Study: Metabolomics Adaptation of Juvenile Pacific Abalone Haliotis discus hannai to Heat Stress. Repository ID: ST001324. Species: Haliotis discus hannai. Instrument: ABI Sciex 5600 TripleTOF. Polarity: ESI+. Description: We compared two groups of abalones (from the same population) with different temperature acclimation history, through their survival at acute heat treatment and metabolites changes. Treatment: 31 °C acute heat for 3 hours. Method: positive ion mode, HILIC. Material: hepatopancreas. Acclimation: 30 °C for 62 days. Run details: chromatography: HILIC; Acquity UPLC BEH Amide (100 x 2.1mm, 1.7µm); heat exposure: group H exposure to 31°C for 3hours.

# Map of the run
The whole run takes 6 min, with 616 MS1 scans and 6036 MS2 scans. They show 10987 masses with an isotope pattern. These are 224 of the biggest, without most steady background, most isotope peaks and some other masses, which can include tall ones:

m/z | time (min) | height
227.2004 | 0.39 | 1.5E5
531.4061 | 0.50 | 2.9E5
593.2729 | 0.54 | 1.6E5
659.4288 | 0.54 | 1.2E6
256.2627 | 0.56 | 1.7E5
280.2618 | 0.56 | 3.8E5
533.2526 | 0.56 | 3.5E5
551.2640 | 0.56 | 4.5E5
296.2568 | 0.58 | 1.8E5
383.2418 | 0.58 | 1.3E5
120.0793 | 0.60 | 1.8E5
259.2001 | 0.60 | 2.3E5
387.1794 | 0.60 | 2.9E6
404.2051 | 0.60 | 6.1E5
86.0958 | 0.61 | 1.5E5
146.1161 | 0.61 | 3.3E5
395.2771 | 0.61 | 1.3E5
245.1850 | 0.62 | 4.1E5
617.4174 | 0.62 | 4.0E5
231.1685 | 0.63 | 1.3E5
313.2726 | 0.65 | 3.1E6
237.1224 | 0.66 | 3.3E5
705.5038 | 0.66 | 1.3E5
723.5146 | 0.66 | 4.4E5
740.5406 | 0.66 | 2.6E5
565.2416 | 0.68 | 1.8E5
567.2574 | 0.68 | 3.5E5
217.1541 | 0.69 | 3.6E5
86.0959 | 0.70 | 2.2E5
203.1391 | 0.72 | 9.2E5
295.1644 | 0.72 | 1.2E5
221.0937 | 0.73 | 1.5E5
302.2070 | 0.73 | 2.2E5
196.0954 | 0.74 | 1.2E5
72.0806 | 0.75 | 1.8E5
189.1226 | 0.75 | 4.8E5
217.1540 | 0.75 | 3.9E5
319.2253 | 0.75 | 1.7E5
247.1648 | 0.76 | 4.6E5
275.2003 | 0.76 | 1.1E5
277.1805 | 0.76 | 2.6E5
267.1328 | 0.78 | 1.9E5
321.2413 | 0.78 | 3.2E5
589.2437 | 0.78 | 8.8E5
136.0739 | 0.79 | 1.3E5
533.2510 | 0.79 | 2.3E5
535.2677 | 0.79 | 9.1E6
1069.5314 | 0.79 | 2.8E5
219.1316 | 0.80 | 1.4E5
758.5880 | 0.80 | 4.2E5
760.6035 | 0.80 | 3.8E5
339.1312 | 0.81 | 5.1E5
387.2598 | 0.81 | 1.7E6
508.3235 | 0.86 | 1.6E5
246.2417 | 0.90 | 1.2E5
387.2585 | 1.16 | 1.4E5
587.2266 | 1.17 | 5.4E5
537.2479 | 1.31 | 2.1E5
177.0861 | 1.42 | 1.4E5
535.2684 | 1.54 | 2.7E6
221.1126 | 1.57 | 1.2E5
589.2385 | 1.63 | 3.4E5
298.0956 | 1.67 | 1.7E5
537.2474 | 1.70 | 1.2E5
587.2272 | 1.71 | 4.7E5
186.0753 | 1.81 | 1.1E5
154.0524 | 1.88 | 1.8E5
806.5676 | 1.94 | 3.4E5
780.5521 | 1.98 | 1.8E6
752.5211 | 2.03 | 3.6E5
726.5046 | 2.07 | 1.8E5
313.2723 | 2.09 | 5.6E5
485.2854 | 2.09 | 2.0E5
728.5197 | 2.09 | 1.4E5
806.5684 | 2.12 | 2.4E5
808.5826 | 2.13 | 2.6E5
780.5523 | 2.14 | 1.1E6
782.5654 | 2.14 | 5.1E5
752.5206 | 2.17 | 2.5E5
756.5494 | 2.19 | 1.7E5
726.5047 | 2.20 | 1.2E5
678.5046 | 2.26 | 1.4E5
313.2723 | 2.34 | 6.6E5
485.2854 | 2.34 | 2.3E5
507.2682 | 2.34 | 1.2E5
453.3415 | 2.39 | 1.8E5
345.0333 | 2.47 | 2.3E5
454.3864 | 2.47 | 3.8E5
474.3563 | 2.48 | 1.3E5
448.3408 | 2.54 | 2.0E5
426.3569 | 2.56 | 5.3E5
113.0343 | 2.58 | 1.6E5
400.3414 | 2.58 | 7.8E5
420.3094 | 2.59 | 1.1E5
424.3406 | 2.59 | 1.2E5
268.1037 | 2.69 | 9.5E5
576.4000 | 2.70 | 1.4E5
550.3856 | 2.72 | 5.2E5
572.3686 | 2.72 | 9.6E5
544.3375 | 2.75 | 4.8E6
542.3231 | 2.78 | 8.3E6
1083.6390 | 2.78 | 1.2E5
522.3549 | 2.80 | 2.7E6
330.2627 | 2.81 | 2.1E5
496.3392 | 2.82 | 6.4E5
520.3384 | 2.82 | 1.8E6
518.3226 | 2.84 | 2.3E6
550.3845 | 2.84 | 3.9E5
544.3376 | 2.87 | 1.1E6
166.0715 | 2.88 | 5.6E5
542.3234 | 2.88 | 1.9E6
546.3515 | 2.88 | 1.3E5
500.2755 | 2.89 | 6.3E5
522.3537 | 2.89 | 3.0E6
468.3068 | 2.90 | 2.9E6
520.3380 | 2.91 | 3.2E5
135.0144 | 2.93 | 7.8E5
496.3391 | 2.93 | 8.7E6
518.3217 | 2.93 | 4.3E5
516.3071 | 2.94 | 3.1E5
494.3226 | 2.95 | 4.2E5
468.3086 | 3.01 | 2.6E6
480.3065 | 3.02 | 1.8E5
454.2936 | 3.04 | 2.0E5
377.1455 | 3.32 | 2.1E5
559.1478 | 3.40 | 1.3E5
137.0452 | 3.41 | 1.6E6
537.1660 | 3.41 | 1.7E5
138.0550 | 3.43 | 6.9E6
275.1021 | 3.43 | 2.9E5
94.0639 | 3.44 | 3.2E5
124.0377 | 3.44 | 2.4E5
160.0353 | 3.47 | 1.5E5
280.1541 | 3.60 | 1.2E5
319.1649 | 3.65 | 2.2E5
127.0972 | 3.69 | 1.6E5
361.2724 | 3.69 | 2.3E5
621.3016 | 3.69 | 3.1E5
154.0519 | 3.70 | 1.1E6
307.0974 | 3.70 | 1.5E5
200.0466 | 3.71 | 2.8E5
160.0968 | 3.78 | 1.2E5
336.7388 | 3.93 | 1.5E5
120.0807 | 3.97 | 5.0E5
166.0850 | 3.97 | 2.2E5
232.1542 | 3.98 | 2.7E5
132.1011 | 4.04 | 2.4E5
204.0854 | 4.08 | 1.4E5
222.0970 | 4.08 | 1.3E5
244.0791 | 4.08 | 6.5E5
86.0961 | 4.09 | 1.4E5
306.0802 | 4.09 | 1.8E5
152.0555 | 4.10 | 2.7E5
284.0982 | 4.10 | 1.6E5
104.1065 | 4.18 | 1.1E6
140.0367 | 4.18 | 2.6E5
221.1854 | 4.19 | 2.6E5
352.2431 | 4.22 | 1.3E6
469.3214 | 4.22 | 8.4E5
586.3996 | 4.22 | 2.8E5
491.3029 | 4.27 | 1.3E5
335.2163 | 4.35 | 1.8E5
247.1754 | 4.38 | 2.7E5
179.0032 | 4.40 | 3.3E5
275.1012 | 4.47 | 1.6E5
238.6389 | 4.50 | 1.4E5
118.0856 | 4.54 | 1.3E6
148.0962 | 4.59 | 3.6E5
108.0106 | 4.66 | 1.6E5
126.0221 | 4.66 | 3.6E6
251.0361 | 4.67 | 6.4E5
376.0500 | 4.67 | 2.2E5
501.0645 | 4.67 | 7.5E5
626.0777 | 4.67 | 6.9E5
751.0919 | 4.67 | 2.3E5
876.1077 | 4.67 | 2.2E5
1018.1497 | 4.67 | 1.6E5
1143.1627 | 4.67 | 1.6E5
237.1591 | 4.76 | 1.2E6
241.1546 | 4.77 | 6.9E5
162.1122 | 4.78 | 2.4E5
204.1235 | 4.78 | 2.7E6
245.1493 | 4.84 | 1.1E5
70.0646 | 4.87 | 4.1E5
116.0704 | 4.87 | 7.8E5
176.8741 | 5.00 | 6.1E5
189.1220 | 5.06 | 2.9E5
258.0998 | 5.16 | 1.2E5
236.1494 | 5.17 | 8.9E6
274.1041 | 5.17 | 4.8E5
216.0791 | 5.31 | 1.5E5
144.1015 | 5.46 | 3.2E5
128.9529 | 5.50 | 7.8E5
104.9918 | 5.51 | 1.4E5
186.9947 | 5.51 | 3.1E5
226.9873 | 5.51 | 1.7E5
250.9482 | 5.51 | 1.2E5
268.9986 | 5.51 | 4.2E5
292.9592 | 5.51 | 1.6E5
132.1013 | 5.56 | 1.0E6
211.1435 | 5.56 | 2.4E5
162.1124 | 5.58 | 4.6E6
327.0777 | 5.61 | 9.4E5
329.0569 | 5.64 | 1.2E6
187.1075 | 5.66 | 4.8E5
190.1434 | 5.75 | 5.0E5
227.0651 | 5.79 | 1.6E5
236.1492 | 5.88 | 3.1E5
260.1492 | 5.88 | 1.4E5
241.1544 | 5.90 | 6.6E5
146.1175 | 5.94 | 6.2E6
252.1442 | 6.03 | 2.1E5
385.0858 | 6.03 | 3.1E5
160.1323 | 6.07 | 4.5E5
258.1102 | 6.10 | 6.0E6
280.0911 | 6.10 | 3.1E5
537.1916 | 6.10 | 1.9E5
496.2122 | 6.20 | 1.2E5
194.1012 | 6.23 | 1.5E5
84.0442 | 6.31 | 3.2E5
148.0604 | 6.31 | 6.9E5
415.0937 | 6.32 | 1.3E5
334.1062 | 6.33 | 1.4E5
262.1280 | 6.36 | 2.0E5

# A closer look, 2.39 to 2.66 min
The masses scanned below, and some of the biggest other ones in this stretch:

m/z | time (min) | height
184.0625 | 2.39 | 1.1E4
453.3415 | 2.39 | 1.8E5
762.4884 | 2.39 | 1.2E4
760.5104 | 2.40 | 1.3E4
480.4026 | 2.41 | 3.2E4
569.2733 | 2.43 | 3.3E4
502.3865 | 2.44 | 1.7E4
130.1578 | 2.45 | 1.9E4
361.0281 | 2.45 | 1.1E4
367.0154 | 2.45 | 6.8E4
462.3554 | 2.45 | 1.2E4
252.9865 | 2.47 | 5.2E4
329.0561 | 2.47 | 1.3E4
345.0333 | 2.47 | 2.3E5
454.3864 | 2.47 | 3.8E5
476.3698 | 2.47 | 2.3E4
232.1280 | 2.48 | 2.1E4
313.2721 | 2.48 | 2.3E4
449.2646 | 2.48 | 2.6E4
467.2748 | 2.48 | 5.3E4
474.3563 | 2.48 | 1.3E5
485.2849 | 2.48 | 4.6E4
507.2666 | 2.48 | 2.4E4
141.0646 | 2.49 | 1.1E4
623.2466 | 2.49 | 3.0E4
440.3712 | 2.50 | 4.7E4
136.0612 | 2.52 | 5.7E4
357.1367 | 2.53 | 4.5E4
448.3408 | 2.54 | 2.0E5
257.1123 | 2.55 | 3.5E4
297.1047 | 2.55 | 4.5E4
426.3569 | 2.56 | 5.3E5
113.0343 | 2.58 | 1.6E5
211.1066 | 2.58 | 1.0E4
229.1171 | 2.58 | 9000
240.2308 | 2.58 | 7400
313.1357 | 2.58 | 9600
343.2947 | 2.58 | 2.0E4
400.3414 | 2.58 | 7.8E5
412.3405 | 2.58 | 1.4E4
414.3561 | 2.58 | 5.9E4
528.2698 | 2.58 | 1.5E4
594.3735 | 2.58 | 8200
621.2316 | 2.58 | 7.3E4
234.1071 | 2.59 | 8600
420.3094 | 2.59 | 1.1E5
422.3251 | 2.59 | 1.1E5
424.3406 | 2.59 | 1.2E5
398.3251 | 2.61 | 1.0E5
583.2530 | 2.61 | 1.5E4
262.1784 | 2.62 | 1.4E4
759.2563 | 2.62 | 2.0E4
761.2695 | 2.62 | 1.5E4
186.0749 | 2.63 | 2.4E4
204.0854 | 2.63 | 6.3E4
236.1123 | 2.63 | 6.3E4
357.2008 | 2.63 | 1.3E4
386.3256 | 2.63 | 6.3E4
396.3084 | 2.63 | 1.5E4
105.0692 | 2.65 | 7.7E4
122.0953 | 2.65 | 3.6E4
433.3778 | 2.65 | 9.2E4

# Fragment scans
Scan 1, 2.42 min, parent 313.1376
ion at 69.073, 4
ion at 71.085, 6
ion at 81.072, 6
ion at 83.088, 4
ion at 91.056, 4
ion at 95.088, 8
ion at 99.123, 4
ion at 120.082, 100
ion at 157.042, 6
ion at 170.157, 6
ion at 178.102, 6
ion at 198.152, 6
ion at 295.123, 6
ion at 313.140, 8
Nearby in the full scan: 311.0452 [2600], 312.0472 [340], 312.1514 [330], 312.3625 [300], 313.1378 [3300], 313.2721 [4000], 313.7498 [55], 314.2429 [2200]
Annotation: Best ion formula, uncertain: C14H21N2O6+. This spectrum alone may not be enough to confirm it. The spectrum may be mixed.
Candidates for C14H20N2O6 [M+H]+, with the chance of each:
- O=C(O)CCC(=O)N1CCCC1C(=O)N1CCCC1C(=O)O (in silico): 0.12
- none of these: 0.88
Peaks:
- m/z 71.085 C5H11+
- m/z 81.072 C6H9+
- m/z 91.056 C7H7+
- m/z 95.088 C7H11+
- m/z 120.082 C8H10N+
- m/z 157.042 C9H5N2O+
- m/z 198.152 C11H20NO2+
- m/z 313.140 C14H21N2O6+ precursor

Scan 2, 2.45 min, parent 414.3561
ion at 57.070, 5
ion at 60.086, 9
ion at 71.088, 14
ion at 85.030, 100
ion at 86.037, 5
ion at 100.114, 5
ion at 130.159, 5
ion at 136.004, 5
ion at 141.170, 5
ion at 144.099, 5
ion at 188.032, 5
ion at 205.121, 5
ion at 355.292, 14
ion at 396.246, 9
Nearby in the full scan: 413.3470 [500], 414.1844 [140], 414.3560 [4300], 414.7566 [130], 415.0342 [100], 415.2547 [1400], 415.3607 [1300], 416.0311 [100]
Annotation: Best ion formula, uncertain: C24H48NO4+.
Peaks:
- m/z 57.070 C4H9+
- m/z 85.030 C4H5O2+
- m/z 100.114 C6H14N+
- m/z 130.159 C8H20N+

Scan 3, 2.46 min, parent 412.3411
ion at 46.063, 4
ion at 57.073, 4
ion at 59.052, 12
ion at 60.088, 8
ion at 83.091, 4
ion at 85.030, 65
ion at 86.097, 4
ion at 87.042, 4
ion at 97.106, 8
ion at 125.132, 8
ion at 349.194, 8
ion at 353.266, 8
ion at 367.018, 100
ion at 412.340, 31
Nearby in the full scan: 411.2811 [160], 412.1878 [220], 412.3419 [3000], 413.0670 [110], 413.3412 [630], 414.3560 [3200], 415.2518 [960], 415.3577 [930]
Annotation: Best ion formula, uncertain: C24H46NO4+. Some main peaks are unassigned, so the spectrum may be mixed.

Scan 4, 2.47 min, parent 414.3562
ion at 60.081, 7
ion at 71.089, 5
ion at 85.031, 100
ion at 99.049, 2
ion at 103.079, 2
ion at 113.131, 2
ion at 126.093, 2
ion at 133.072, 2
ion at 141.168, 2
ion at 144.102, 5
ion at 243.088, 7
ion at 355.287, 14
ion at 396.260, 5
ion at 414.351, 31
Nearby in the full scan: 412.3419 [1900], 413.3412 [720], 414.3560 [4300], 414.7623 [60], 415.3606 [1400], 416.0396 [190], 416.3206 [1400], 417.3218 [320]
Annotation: Ion formula C24H48NO4+; adduct and structure open. Some main peaks are unassigned, so the spectrum may be mixed.

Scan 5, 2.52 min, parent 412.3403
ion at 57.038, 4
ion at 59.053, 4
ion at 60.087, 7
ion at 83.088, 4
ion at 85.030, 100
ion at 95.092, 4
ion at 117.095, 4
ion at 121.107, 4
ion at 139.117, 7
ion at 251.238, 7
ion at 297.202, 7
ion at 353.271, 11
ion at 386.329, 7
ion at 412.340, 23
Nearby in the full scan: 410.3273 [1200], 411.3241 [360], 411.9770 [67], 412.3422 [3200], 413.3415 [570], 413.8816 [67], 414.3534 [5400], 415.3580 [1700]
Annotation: Best ion formula, uncertain: C24H46NO4+.
Peaks:
- m/z 85.030 C4H5O2+
- m/z 251.238 C17H31O+
- m/z 353.271 C21H37O4+ loss of C3H9N
- m/z 386.329 C22H44NO4+ loss of C2H2

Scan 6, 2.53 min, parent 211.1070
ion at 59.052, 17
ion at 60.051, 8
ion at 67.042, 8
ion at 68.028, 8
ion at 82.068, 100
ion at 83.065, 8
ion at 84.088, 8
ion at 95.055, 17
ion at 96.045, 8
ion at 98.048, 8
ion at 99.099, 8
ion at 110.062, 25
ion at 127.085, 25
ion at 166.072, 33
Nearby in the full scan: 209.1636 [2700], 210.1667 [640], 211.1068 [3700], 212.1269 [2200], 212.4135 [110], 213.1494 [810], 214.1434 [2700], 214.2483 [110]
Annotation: Best ion formula, uncertain: C10H15N2O3+. This spectrum alone may not be enough to confirm it. Some main peaks are unassigned, so the spectrum may be mixed.

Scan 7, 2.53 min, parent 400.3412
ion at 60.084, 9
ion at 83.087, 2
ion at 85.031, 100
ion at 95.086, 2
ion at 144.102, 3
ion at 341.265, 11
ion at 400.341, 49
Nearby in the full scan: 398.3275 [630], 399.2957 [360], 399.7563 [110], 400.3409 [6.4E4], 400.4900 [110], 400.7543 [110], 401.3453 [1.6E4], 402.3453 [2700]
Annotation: Best ion formula, uncertain: C23H46NO4+. This spectrum alone may not be enough to confirm it. Some main peaks are unassigned, so the spectrum may be mixed.

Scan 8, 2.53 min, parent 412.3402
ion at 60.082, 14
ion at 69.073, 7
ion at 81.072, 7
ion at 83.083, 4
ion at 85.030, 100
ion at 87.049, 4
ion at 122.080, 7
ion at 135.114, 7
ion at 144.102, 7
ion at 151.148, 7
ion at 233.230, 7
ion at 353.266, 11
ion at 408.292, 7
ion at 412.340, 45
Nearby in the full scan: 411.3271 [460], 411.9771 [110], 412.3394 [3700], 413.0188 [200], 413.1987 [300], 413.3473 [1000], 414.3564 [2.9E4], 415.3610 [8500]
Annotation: Best ion formula, uncertain: C24H46NO4+.
Peaks:
- m/z 60.082 C3H10N+
- m/z 81.072 C6H9+
- m/z 85.030 C4H5O2+
- m/z 144.102 C7H14NO2+
- m/z 151.148 C11H19+
- m/z 233.230 C17H29+

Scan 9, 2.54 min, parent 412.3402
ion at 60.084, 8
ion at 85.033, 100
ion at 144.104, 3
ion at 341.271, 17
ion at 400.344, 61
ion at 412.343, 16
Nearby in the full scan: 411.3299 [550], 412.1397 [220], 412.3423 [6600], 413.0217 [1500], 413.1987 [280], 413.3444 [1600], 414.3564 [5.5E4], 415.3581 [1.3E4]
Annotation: Ion formula C24H46NO4+; adduct and structure open. Some main peaks are unassigned, so the spectrum may be mixed.

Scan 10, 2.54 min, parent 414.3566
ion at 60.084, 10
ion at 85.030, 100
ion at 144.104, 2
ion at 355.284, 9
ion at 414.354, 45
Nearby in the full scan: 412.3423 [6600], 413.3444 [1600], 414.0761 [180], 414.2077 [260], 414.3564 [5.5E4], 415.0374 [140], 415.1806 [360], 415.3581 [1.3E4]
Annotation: CAR 17:0, C24H47NO4, [M+H]+; acylcarnitine by its class-specific fragments.
Peaks:
- m/z 85.030 C4H5O2+
- m/z 355.284 C21H39O4+ loss of C3H9N

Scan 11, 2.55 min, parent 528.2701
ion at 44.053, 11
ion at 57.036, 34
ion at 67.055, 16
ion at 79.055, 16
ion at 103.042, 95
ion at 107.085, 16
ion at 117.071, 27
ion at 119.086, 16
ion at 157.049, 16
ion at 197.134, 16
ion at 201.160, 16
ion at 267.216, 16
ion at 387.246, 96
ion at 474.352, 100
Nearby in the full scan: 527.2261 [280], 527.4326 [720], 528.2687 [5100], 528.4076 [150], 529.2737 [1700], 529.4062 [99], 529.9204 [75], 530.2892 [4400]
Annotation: Fragments with one fitting formula: 79.055 C6H7+, 67.055 C5H7+. No formula scored well. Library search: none.

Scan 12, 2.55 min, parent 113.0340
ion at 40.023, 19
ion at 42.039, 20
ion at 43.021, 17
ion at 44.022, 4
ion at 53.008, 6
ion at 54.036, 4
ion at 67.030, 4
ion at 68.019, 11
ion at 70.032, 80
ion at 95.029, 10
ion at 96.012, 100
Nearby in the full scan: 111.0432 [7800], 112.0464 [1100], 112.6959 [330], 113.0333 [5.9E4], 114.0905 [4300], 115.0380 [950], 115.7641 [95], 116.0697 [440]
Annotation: Ion formula C4H5N2O2+; adduct and structure open. A better scan would help confirm this. Some main peaks are unassigned, so the spectrum may be mixed.

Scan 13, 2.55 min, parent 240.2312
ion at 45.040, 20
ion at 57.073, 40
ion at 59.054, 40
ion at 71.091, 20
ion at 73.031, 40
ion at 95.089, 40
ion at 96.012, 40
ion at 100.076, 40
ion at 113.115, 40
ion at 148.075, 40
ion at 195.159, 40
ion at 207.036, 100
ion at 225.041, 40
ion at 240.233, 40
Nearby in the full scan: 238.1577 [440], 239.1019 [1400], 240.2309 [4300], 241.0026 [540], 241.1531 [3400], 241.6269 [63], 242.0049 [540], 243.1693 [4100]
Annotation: Best ion formula, uncertain: C15H30NO+. May be an in-source fragment. Some main peaks are unassigned, so the spectrum may be mixed.

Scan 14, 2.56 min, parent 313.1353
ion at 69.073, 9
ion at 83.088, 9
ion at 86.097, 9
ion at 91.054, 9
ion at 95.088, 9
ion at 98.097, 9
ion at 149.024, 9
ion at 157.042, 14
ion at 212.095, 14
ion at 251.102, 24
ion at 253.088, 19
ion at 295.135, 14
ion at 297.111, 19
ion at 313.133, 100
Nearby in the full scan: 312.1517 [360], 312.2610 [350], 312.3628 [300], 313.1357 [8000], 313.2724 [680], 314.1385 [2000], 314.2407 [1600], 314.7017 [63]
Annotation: Fragments with one fitting formula: 98.097 C6H12N+, 86.097 C5H12N+. No formula scored well. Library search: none.

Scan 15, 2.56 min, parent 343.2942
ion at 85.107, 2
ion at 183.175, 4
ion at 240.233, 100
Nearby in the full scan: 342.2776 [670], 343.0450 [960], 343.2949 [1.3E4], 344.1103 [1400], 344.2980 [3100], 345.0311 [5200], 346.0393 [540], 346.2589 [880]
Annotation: Level 2: Lauramidopropyl betaine | C19H39N2O3 | [M]+ | CCCCCCCCCCCC(=O)NCCC[N+](C)(C)CC(=O)O Branching and double-bond position are not determined by this spectrum.
Peaks:
- m/z 240.233 C15H30NO+

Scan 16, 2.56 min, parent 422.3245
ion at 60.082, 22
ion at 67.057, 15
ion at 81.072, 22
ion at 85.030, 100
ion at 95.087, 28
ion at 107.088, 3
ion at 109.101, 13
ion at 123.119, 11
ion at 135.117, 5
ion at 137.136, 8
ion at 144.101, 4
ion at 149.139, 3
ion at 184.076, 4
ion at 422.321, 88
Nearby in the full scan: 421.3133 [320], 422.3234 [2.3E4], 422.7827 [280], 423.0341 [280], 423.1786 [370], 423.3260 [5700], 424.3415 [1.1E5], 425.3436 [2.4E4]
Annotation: Fragments with one fitting formula: 123.119 C9H15+, 95.087 C7H11+, 85.030 C4H5O2+, 81.072 C6H9+, 60.082 C3H10N+. No formula scored well. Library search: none.

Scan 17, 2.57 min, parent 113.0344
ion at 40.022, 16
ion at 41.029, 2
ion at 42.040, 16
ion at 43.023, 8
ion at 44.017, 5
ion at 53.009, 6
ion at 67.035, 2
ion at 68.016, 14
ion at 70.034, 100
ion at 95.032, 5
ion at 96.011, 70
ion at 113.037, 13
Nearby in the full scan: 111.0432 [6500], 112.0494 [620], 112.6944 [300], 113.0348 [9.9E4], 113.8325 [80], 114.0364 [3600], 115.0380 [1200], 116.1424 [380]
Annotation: Likely formula C4H4N2O2 ([M+H]+, ion C4H5N2O2+). Some main peaks are unassigned, so the spectrum may be mixed.

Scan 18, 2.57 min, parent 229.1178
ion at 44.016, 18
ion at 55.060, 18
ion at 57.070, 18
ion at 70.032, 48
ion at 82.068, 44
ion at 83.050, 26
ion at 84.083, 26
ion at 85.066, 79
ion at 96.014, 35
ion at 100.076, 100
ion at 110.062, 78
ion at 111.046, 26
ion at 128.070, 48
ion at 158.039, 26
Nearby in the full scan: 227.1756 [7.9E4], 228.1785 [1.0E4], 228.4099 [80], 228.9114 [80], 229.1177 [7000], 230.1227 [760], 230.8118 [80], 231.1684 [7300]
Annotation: Best ion formula, uncertain: C10H17N2O4+.
Peaks:
- m/z 57.070 C4H9+
- m/z 83.050 C5H7O+
- m/z 84.083 C5H10N+
- m/z 85.066 C5H9O+
- m/z 100.076 C5H10NO+
- m/z 110.062 C6H8NO+
- m/z 111.046 C6H7O2+
- m/z 128.070 C6H10NO2+

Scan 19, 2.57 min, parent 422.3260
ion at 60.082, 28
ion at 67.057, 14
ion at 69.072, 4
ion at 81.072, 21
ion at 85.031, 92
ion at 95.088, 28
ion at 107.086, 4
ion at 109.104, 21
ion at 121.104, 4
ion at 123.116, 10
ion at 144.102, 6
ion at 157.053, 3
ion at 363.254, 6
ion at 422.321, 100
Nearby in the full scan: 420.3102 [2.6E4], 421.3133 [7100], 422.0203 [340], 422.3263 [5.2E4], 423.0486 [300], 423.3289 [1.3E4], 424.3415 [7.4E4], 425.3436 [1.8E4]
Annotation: Fragments with one fitting formula: 81.072 C6H9+, 60.082 C3H10N+. No formula scored well. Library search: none.

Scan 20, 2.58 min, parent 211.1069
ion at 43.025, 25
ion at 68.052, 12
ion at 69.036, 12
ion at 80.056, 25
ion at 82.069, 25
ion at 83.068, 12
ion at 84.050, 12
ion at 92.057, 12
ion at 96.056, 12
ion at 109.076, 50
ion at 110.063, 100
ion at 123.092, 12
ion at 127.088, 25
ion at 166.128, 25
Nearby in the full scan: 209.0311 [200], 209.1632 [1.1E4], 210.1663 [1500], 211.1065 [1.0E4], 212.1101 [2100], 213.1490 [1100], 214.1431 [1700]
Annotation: Best ion formula, uncertain: C10H15N2O3+. This spectrum alone may not be enough to confirm it. Some main peaks are unassigned, so the spectrum may be mixed.

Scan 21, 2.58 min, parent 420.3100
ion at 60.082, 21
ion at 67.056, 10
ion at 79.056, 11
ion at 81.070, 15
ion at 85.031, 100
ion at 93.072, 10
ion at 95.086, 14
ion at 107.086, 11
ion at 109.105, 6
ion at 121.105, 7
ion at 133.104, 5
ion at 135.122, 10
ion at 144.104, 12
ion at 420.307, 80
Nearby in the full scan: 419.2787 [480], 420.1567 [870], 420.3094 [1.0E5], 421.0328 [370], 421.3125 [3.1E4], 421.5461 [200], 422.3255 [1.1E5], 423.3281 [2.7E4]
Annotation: Fragments with one fitting formula: 95.086 C7H11+, 93.072 C7H9+, 79.056 C6H7+, 60.082 C3H10N+. No formula scored well. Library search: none.

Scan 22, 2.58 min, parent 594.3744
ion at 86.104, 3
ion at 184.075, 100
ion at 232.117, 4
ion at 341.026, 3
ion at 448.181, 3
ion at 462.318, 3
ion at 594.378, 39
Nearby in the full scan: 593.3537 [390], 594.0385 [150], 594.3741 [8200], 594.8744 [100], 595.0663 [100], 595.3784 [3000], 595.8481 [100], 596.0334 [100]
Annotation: Tentatively the lipid PC 21:1;O (C29H56NO9P, [M+H]+).

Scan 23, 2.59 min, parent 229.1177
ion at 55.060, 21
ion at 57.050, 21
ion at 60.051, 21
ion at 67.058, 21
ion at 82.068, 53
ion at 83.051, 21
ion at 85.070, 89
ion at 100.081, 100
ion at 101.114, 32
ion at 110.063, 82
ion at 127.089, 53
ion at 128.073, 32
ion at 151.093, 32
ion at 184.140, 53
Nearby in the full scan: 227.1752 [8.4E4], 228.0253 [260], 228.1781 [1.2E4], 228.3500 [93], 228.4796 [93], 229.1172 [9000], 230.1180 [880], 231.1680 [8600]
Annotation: Ion formula C10H17N2O4+; adduct and structure open. This ion alone may not settle the call. Some main peaks are unassigned, so the spectrum may be mixed.

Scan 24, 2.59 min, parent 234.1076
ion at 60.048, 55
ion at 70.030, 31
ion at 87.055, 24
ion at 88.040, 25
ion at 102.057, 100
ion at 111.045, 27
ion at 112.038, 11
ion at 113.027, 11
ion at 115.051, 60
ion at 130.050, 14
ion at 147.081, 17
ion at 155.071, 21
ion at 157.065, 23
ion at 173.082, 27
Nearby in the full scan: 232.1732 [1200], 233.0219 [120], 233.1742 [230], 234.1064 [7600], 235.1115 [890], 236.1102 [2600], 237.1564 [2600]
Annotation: Best ion formula, uncertain: C8H16N3O5+. This spectrum alone may not be enough to confirm it.
Candidates for C8H15N3O5 [M+H]+, with the chance of each:
- Ser-Gln, NC(=O)CCC(NC(=O)C(N)CO)C(=O)O: 0.33
- none of these: 0.67
Peaks:
- m/z 70.030 C3H4NO+
- m/z 87.055 C3H7N2O+
- m/z 88.040 C3H6NO2+
- m/z 102.057 C4H8NO2+
- m/z 111.045 C6H7O2+
- m/z 115.051 C4H7N2O2+
- m/z 130.050 C5H8NO3+

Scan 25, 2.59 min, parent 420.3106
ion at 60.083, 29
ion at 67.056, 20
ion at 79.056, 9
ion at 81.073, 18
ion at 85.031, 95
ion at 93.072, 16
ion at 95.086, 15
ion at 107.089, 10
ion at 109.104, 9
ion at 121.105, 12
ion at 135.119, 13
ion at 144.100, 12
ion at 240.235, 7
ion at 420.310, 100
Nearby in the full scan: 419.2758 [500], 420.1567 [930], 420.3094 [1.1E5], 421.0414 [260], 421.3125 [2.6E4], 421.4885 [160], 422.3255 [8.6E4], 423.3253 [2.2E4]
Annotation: Ion formula C25H42NO4+; adduct and structure open. A better scan would help confirm this. Some main peaks are unassigned, so the spectrum may be mixed.

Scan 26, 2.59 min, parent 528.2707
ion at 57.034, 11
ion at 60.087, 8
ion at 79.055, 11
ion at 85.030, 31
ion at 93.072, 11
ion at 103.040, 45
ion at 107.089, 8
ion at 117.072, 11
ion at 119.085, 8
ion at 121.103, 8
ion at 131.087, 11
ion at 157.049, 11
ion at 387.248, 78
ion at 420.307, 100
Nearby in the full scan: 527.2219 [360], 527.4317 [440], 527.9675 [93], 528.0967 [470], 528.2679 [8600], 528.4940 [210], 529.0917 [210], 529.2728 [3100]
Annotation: Fragments with one fitting formula: 131.087 C10H11+, 121.103 C9H13+, 93.072 C7H9+, 85.030 C4H5O2+, 79.055 C6H7+, 57.034 C3H5O+. No formula scored well. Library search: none.

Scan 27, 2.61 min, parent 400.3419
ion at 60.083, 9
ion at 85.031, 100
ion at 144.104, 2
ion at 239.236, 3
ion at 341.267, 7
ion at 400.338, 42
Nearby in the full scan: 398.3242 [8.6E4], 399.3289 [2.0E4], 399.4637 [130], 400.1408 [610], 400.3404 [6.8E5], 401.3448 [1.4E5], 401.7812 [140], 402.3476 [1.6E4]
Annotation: Best ion formula, uncertain: C23H46NO4+. This spectrum alone may not be enough to confirm it. Some main peaks are unassigned, so the spectrum may be mixed.

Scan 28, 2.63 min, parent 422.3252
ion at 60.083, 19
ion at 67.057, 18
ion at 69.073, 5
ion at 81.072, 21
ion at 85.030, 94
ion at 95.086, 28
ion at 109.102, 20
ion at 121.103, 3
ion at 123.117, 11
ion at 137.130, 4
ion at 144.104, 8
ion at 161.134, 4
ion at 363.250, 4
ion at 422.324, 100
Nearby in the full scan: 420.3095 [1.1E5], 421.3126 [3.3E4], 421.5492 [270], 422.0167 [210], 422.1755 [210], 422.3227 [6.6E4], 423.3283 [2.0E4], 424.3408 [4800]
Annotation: Fragments with one fitting formula: 109.102 C8H13+, 95.086 C7H11+, 85.030 C4H5O2+, 81.072 C6H9+. No formula scored well. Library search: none.

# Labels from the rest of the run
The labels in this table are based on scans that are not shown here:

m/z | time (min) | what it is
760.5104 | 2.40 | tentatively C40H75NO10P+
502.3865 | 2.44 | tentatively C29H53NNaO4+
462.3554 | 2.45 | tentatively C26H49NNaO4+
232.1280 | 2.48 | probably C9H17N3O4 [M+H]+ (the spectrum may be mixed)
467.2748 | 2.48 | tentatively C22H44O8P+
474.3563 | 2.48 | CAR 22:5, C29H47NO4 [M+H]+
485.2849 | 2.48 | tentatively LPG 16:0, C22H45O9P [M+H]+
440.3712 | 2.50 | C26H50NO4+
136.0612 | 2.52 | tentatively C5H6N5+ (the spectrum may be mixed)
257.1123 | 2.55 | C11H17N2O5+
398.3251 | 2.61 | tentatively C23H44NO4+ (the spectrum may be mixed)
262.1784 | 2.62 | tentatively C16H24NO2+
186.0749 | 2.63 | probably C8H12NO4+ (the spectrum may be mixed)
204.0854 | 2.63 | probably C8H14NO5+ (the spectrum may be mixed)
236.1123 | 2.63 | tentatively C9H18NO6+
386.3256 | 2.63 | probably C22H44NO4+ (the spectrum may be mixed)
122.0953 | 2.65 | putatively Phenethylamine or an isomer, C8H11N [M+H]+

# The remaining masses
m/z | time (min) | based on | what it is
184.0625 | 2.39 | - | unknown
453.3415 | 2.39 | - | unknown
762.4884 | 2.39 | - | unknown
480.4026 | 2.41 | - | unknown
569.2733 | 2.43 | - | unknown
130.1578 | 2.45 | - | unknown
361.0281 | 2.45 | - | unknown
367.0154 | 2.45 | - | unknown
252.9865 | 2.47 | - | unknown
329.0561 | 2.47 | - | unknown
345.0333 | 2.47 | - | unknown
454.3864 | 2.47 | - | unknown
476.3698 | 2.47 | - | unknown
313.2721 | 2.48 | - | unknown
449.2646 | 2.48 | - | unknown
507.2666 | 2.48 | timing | probably [M+Na]+ of the molecule that gives 485.2849 (tentatively LPG 16:0)
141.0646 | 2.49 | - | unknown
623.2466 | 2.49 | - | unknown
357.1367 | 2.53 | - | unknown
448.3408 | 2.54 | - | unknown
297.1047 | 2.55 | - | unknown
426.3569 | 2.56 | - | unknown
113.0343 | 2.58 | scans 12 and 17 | probably C4H4N2O2 [M+H]+ (the spectrum may be mixed)
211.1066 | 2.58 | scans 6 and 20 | tentatively C10H15N2O3+ (the spectrum may be mixed)
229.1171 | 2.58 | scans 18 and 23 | tentatively C10H17N2O4+
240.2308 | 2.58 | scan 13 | tentatively C15H30NO+ (the spectrum may be mixed)
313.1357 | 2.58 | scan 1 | tentatively C14H21N2O6+ (the spectrum may be mixed)
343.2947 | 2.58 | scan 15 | putatively Lauramidopropyl betaine or an isomer, C19H39N2O3 [M]+, usually a lab contaminant
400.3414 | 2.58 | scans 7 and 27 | tentatively C23H46NO4+ (the spectrum may be mixed)
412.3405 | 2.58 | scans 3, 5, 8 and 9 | tentatively C24H46NO4+ (the spectrum may be mixed)
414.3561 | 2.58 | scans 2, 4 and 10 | CAR 17:0, C24H47NO4 [M+H]+
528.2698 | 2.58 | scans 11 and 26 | unknown
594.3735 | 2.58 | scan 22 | tentatively PC 21:1;O, C29H56NO9P [M+H]+
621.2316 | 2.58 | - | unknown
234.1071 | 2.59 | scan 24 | tentatively C8H16N3O5+
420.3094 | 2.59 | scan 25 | probably C25H42NO4+ (the spectrum may be mixed)
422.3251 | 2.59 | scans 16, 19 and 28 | unknown
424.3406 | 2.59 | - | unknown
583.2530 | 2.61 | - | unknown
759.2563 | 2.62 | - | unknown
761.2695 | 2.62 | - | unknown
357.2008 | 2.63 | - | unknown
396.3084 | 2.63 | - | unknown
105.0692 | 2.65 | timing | probably [M+H-NH3]+ of the molecule that gives 122.0953 (putatively Phenethylamine or an isomer)
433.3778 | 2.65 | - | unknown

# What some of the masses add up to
- At 2.48 min, 2 masses probably come from one molecule, tentatively LPG 16:0 (C22H45O9P): 485.2849 [M+H]+ and 507.2666 [M+Na]+.
- At 2.65 min, 2 masses probably come from one molecule, putatively Phenethylamine or an isomer (C8H11N): 122.0953 [M+H]+ and 105.0692 [M+H-NH3]+.